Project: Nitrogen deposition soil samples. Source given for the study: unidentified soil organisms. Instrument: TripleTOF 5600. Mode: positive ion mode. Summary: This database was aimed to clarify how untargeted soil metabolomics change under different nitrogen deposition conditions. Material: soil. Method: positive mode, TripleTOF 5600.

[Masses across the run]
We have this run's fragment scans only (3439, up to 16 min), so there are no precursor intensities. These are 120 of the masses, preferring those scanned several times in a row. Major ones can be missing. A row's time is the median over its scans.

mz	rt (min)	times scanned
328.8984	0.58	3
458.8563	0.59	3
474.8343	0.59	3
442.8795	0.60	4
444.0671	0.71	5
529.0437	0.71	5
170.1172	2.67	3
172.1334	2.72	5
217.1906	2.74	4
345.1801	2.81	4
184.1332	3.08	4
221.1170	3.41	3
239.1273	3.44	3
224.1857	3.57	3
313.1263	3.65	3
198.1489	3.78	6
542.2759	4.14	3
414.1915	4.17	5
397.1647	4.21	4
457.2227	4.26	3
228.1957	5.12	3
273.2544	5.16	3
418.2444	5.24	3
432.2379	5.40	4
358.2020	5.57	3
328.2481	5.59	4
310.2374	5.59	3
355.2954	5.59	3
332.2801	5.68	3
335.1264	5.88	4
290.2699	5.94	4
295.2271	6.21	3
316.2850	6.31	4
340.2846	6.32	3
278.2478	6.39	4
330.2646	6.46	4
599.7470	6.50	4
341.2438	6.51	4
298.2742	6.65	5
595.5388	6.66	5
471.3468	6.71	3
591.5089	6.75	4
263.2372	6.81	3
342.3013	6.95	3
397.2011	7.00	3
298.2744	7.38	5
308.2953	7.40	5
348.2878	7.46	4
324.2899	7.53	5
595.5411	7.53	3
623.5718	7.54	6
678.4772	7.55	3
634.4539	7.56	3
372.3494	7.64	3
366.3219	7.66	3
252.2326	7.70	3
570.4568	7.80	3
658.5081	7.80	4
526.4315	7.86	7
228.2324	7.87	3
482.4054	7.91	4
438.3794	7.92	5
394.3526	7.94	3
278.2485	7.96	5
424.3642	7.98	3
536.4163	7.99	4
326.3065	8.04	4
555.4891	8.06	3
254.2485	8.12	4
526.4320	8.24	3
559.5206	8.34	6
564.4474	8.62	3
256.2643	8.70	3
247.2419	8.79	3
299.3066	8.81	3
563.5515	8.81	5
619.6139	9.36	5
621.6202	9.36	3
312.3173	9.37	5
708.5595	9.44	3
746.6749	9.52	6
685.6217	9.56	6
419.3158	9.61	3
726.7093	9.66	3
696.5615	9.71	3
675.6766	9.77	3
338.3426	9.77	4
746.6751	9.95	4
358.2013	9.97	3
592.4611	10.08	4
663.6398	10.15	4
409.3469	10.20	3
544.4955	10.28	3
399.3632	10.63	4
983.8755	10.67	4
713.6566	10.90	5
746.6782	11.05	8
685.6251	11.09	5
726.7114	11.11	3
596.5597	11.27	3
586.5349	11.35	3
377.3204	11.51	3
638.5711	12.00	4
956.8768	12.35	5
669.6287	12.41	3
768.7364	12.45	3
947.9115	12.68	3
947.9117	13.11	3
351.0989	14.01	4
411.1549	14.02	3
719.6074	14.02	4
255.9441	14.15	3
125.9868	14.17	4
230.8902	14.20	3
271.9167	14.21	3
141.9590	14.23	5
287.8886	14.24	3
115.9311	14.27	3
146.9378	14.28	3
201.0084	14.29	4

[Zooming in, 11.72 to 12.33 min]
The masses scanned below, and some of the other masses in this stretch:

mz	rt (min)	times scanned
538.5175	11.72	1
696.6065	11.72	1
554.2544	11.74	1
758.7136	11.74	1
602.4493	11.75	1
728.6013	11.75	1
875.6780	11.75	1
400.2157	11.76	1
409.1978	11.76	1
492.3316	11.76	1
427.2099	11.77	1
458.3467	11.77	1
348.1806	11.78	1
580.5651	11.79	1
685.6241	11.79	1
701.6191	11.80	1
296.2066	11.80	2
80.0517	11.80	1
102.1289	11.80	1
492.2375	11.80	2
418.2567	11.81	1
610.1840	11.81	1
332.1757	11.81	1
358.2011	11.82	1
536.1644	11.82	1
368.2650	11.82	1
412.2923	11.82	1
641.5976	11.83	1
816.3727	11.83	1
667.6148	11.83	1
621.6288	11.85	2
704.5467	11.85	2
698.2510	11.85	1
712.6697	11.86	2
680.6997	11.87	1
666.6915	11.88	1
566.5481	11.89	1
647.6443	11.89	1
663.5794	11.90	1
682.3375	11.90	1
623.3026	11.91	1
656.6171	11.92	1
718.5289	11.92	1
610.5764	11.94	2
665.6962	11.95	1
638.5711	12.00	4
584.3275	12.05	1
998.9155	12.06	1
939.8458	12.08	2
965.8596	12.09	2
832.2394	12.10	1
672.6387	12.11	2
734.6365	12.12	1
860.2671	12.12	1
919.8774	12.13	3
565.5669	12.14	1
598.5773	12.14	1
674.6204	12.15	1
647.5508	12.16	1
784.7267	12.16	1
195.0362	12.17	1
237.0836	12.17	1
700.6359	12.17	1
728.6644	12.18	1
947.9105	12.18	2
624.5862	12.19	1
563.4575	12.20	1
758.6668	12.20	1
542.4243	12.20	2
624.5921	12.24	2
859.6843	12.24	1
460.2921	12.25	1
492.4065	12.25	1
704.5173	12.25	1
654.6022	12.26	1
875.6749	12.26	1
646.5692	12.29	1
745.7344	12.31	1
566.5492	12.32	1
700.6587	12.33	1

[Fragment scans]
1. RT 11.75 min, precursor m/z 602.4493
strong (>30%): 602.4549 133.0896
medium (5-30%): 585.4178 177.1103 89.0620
Tentative composition C29H64NO11+.
Assigned peaks: 602.4549 precursor; 585.4178 C29H61O11+ (NH3 lost)

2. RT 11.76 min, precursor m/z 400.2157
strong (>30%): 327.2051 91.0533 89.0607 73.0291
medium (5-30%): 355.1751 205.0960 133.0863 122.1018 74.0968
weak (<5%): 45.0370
Tentative composition C16H34NO10+.
Assigned peaks: 327.2051 C14H31O8+ (C2H3NO2 lost); 133.0863 C6H13O3+; 91.0533 C7H7+; 89.0607 C4H9O2+; 73.0291 C3H5O2+
Structure candidates for C16H30O10 [M+NH4]+, most likely first: O=C(O)CCOCCOCCOCCOCCOCCOCCC(=O)O (38%); O=COCCOCCOCCOCCOCCOCCOCCOC=O (in silico) (3%); something else (59%)

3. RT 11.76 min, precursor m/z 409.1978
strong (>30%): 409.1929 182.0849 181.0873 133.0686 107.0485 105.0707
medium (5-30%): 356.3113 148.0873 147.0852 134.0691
Composition C23H30NaO5+; not identified further. This ion alone may not settle the call.

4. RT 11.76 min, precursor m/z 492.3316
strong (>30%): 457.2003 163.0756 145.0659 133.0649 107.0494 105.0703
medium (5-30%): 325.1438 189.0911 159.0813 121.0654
By mass alone: 105.0703 C8H9+. No confident formula. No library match.

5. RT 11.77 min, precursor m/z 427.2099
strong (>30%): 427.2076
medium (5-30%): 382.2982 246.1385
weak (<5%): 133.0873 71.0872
Tentative composition C23H32NaO6+. This ion alone may not settle the call.
Assigned peaks: 427.2076 precursor; 71.0872 C5H11+

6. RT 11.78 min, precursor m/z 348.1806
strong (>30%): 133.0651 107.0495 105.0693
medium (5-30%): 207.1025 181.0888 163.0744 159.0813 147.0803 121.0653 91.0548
Likely formula C19H22O5 ([M+NH4]+, ion C19H26NO5+).
Assigned peaks: 207.1025 C12H15O3+ (C7H11NO2 lost); 163.0744 C10H11O2+ (C9H15NO3 lost); 159.0813 C11H11O+ (C8H15NO4 lost); 147.0803 C10H11O+; 133.0651 C9H9O+; 121.0653 C8H9O+; 107.0495 C7H7O+; 105.0693 C8H9+; 91.0548 C7H7+
Structure candidates for C19H22O5 [M+NH4]+, most likely first: OCC(O)COc1ccc(Cc2ccc(OCC3CO3)cc2)cc1 (18%); OCC(O)COc1ccccc1Cc1ccccc1OCC1CO1 (6%); OCC(O)COc1ccccc1Cc1ccc(OCC2CO2)cc1 (5%); something else (71%)

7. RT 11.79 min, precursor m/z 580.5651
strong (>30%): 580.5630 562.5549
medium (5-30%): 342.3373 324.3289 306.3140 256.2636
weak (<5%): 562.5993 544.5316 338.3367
A weak lead: Cer 37:1;O2, C37H73NO3, [M+H]+.
Assigned peaks: 580.5630 precursor; 562.5549 C37H72NO2+ (H2O lost); 342.3373 C21H44NO2+; 324.3289 C21H42NO+; 306.3140 C21H40N+; 256.2636 C16H34NO+

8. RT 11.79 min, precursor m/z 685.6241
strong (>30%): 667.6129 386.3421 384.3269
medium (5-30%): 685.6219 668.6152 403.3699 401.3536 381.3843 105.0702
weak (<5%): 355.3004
Likely formula C44H80N2O3 ([M+H]+, ion C44H81N2O3+). Likely class: Fatty Acyls.
Assigned peaks: 685.6219 precursor; 667.6129 C44H79N2O2+ (H2O lost); 403.3699 C26H47N2O+; 401.3536 C26H45N2O+; 386.3421 C26H44NO+; 384.3269 C26H42NO+; 381.3843 C24H49N2O+; 355.3004 C25H39O+; 105.0702 C8H9+
Structure candidates for C44H80N2O3 [M+H]+, most likely first: CCCCCCCCCCCCCCCCCC(=O)NCc1cccc(CNC(=O)CCCCCCCCCCC(O)CCCCCC)c1 (12%); CCCCCCCCCCCCCCCCCC(=O)NCc1cccc(CNC(=O)CCCCCCCCCCCCCCCCCO)c1 (in silico) (3%); something else (85%)

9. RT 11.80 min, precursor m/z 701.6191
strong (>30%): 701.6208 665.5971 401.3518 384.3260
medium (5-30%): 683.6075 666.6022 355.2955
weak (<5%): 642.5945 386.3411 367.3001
[M+H]+ of C44H80N2O4; a weak lead is CCCCCCC(O)CCCCCCCCCCC(=O)NCc1cccc(CNC(=O)CCCCCCCCCCC(O)CCCCCC)c1 or something close to it. Likely class: Fatty Acyls.
Assigned peaks: 701.6208 precursor; 683.6075 C44H79N2O3+ (H2O lost); 665.5971 C44H77N2O2+ (2 H2O lost); 401.3518 C26H45N2O+; 384.3260 C26H42NO+; 355.2955 C20H39N2O3+

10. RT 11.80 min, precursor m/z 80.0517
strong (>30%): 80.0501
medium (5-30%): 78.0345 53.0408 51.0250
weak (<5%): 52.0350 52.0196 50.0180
Composition C5H6N+; not identified further.

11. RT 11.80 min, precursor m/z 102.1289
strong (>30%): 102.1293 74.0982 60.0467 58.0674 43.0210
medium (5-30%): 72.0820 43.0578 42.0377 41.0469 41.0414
Losses from the precursor: C2H4 to 74.0982. By mass alone: 72.0820 C4H10N+. No confident formula. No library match.

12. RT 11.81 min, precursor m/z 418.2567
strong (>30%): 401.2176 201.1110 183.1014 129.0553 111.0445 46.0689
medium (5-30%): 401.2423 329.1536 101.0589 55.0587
Candidate ion formulas, none certain: C24H36NO5+, score 0.13. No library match.

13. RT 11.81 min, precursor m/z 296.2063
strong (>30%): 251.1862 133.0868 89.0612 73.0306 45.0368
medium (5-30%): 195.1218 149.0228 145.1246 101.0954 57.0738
Losses from the precursor: CH3NO to 251.1862. By mass alone: 89.0612 C4H9O2+. Possible markers: 89.0612 (polyethylene glycol unit). No confident formula. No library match.

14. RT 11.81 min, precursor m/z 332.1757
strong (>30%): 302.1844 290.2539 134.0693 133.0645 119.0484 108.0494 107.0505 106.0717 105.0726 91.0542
No confident formula. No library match.

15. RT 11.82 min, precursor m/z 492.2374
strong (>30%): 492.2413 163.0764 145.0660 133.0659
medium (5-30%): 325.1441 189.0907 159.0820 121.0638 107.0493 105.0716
Likely formula C29H30O6 ([M+NH4]+, ion C29H34NO6+).
Assigned peaks: 492.2413 precursor; 325.1441 C20H21O4+ (C9H13NO2 lost); 189.0907 C12H13O2+; 163.0764 C10H11O2+; 159.0820 C11H11O+; 145.0660 C10H9O+; 133.0659 C9H9O+; 121.0638 C8H9O+; 107.0493 C7H7O+; 105.0716 C8H9+
Structure candidates for C29H30O6 [M+NH4]+, most likely first: c1ccc(OCC2CO2)c(Cc2cccc(Cc3ccccc3OCC3CO3)c2OCC2CO2)c1 (9%); CC(c1ccc(OCC2CO2)cc1)(c1ccc(OCC2CO2)cc1)c1ccc(OCC2CO2)cc1 (6%); c1cc(OCC2CO2)ccc1Cc1ccc(Cc2ccc(OCC3CO3)cc2)c(OCC2CO2)c1 (4%); something else (81%)

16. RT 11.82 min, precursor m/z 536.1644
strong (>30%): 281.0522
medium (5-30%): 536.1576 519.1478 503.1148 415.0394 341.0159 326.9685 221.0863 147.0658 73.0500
Likely siloxane background ion.

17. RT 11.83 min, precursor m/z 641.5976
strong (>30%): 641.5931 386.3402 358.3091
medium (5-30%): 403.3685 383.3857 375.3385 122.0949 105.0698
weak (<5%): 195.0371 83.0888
Likely formula C42H76N2O2 ([M+H]+, ion C42H77N2O2+).
Assigned peaks: 641.5931 precursor; 403.3685 C26H47N2O+; 386.3402 C26H44NO+; 383.3857 C25H51O2+; 375.3385 C24H43N2O+; 358.3091 C24H40NO+; 105.0698 C8H9+
Structure candidates for C42H76N2O2 [M+H]+, most likely first: CCCCCCCCCCCCCCCCCC(=O)NCc1cccc(CNC(=O)CCCCCCCCCCCCCCC)c1 (in silico) (21%); something else (79%)

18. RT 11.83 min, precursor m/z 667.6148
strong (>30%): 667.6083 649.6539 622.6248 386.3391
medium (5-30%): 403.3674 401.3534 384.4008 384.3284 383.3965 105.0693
Comes out with scan 8, and the two masses fit one molecule, C44H80N2O3, as [M+H]+ there and [M+H-H2O]+ here. So this ion is probably C44H79N2O2+.
Assigned peaks: 667.6083 precursor; 403.3674 C26H47N2O+; 401.3534 C26H45N2O+; 386.3391 C26H44NO+; 384.3284 C26H42NO+; 105.0693 C8H9+

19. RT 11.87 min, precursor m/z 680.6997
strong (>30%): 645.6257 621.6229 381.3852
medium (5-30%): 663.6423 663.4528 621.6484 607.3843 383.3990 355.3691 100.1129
Losses from the precursor: C3H9N to 621.6229. By mass alone: 100.1129 C6H14N+. No confident formula. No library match.

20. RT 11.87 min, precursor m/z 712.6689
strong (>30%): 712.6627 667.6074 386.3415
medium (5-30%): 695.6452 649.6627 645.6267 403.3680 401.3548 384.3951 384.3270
Losses from the precursor: C2H7N to 667.6074. Candidate ion formulas, none certain: C46H86N3O2+, score 0.35. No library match.

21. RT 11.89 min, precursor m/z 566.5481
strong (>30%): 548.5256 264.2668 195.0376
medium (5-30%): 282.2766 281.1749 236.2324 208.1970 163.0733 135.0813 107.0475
Probably Cer 36:1;O2, C36H71NO3, as [M+H]+. Much of the strong signal is not assigned to this ion.

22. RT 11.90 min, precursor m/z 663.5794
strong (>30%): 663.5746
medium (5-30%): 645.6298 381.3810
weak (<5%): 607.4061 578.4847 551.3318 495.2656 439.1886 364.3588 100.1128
Appears at about the same time as scan 17, and the two masses fit one molecule, C42H76N2O2, as [M+H]+ there and [M+Na]+ here. That would make the ion C42H76N2NaO2+.

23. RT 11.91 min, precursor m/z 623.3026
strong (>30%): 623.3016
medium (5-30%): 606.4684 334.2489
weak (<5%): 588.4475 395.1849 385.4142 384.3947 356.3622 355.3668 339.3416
No confident formula. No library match.

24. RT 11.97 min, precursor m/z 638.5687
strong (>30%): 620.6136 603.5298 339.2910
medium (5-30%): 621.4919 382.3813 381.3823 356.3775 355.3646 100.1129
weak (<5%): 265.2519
Composition C39H76NO5+; not identified further. A better scan would help confirm this.

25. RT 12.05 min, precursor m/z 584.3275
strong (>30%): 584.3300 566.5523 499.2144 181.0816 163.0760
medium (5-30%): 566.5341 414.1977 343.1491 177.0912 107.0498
No confident formula. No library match.

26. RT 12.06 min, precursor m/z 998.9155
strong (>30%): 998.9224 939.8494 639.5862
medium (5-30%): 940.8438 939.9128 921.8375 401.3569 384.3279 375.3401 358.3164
Tentative composition C64H120NO6+. A better scan would help confirm this.
Assigned peaks: 998.9224 precursor; 939.9128 C63H119O4+ (CHNO2 lost); 921.8375 C61H109O5+; 384.3279 C26H42NO+

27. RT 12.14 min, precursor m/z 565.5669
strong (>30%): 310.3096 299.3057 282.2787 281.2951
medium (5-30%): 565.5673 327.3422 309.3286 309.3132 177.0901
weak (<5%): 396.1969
Likely N-[2-(hexadecanoylamino)ethyl]octadecanamide, CCCCCCCCCCCCCCCCCC(=O)NCCNC(=O)CCCCCCCCCCCCCCC or a close isomer (C36H72N2O2, [M+H]+). Likely class: Fatty Acyls.
Assigned peaks: 565.5673 precursor; 310.3096 C20H40NO+; 309.3286 C20H41N2+; 309.3132 C21H41O+; 299.3057 C18H39N2O+; 282.2787 C18H36NO+; 281.2951 C18H37N2+

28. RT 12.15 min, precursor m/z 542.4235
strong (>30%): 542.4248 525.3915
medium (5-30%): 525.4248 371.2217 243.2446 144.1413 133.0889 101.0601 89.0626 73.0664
By mass alone: 73.0664 C4H9O+. No confident formula. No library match.

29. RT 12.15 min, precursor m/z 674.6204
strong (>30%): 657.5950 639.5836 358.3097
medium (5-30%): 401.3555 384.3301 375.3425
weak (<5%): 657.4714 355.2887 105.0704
Losses from the precursor: NH3 to 657.5950, H2O + NH3 to 639.5836. No confident formula. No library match.

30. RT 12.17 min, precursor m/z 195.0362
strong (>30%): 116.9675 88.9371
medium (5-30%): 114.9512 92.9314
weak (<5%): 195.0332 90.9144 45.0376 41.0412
Likely inorganic or metal-containing ion.

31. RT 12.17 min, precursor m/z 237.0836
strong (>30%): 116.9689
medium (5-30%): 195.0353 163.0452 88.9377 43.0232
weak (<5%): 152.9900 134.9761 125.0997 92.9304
Likely inorganic or metal-containing ion.

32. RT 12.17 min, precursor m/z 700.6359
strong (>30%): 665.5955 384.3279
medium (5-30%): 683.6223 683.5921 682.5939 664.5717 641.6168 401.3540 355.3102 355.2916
Tentative composition C44H82N3O3+.
Assigned peaks: 665.5955 C44H77N2O2+ (H2O + NH3 lost); 401.3540 C26H45N2O+; 384.3279 C26H42NO+; 355.3102 C24H39N2+

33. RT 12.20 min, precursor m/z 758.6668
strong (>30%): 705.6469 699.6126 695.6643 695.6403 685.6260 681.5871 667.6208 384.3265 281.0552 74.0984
Tentative composition C48H88NO5+.
Assigned peaks: 705.6469 C45H85O5+ (C3H3N lost); 695.6403 C47H83O3+ (CH5NO2 lost); 681.5871 C45H77O4+; 667.6208 C42H83O5+ (C6H5N lost); 384.3265 C26H42NO+

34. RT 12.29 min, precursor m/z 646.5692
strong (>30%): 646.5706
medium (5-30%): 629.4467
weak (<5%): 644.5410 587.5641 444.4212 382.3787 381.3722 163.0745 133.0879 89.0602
Tentative composition C39H77NNaO4+. This ion alone may not settle the call.
Assigned peaks: 646.5706 precursor; 444.4212 C28H55NNaO+; 381.3722 C25H49O2+

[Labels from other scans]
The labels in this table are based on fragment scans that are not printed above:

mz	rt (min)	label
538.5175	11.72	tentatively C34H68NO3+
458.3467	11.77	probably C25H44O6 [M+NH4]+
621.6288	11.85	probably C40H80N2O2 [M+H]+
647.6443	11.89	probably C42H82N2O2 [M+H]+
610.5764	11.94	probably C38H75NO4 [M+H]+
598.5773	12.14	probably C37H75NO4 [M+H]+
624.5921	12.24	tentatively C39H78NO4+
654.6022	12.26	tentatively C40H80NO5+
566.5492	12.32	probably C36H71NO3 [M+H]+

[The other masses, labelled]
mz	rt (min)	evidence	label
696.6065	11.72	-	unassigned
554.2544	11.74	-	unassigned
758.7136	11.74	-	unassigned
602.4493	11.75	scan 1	tentatively C29H64NO11+
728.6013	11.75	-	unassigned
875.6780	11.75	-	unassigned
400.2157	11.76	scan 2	tentatively C16H34NO10+
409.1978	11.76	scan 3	probably C23H30NaO5+
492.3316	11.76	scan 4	unassigned
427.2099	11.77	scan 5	tentatively C23H32NaO6+
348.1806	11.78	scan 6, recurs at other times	probably C19H22O5 [M+NH4]+ (perhaps background, or a peak's tail)
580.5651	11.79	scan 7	tentatively Cer 37:1;O2, C37H73NO3 [M+H]+
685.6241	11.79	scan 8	probably C44H80N2O3 [M+H]+
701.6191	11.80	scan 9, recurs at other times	tentatively CCCCCCC(O)CCCCCCCCCCC(=O)NCc1cccc(CNC(=O)CCCCCCCCCCC(O)CCCCCC)c1 or an isomer, C44H80N2O4 [M+H]+, usually a lab contaminant (perhaps background, or a peak's tail)
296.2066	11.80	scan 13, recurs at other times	unassigned (perhaps background, or a peak's tail)
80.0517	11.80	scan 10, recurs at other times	probably C5H6N+ (perhaps background, or a peak's tail)
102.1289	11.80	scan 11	unassigned
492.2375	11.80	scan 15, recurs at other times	probably C29H30O6 [M+NH4]+ (perhaps background, or a peak's tail)
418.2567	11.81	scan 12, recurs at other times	unassigned (perhaps background, or a peak's tail)
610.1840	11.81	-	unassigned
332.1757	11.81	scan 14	unassigned
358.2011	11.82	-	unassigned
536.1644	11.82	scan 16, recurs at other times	probably a siloxane background ion (perhaps background, or a peak's tail)
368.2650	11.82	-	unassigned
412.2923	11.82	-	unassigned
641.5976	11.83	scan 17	probably C42H76N2O2 [M+H]+
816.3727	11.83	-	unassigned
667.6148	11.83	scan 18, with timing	probably [M+H-H2O]+ of the molecule that gives 685.6241 (C44H80N2O3)
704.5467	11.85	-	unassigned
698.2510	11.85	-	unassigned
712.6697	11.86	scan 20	unassigned
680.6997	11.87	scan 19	unassigned
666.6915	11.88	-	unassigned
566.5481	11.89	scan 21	likely Cer 36:1;O2, C36H71NO3 [M+H]+ (the spectrum may be mixed)
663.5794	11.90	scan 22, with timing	probably [M+Na]+ of the molecule that gives 641.5976 (C42H76N2O2)
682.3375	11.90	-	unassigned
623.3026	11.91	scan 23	unassigned
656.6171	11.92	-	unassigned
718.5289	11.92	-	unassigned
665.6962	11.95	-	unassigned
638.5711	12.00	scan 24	probably C39H76NO5+
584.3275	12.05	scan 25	unassigned
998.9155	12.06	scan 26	tentatively C64H120NO6+
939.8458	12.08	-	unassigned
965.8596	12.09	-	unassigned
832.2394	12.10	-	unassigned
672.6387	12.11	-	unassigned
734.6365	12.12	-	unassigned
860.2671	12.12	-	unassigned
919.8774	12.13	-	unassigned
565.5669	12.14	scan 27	likely N-[2-(hexadecanoylamino)ethyl]octadecanamide or an isomer, C36H72N2O2 [M+H]+, usually a lab contaminant
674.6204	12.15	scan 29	unassigned
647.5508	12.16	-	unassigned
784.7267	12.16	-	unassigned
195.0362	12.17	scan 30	probably an inorganic or metal-containing ion
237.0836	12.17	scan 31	probably an inorganic or metal-containing ion
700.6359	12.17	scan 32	tentatively C44H82N3O3+
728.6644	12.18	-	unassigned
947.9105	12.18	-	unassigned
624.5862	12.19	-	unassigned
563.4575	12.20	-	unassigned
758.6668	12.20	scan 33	tentatively C48H88NO5+
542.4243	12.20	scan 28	unassigned
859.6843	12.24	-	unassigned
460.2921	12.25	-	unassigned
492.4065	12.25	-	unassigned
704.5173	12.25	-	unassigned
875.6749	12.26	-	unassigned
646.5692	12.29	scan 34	tentatively C39H77NNaO4+
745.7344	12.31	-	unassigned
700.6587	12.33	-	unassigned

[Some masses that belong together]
- At 11.79 min, 2 masses probably come from one molecule, C44H80N2O3: 685.6241 [M+H]+ and 667.6148 [M+H-H2O]+.
- At 11.83 min, 2 masses probably come from one molecule, C42H76N2O2: 641.5976 [M+H]+ and 663.5794 [M+Na]+.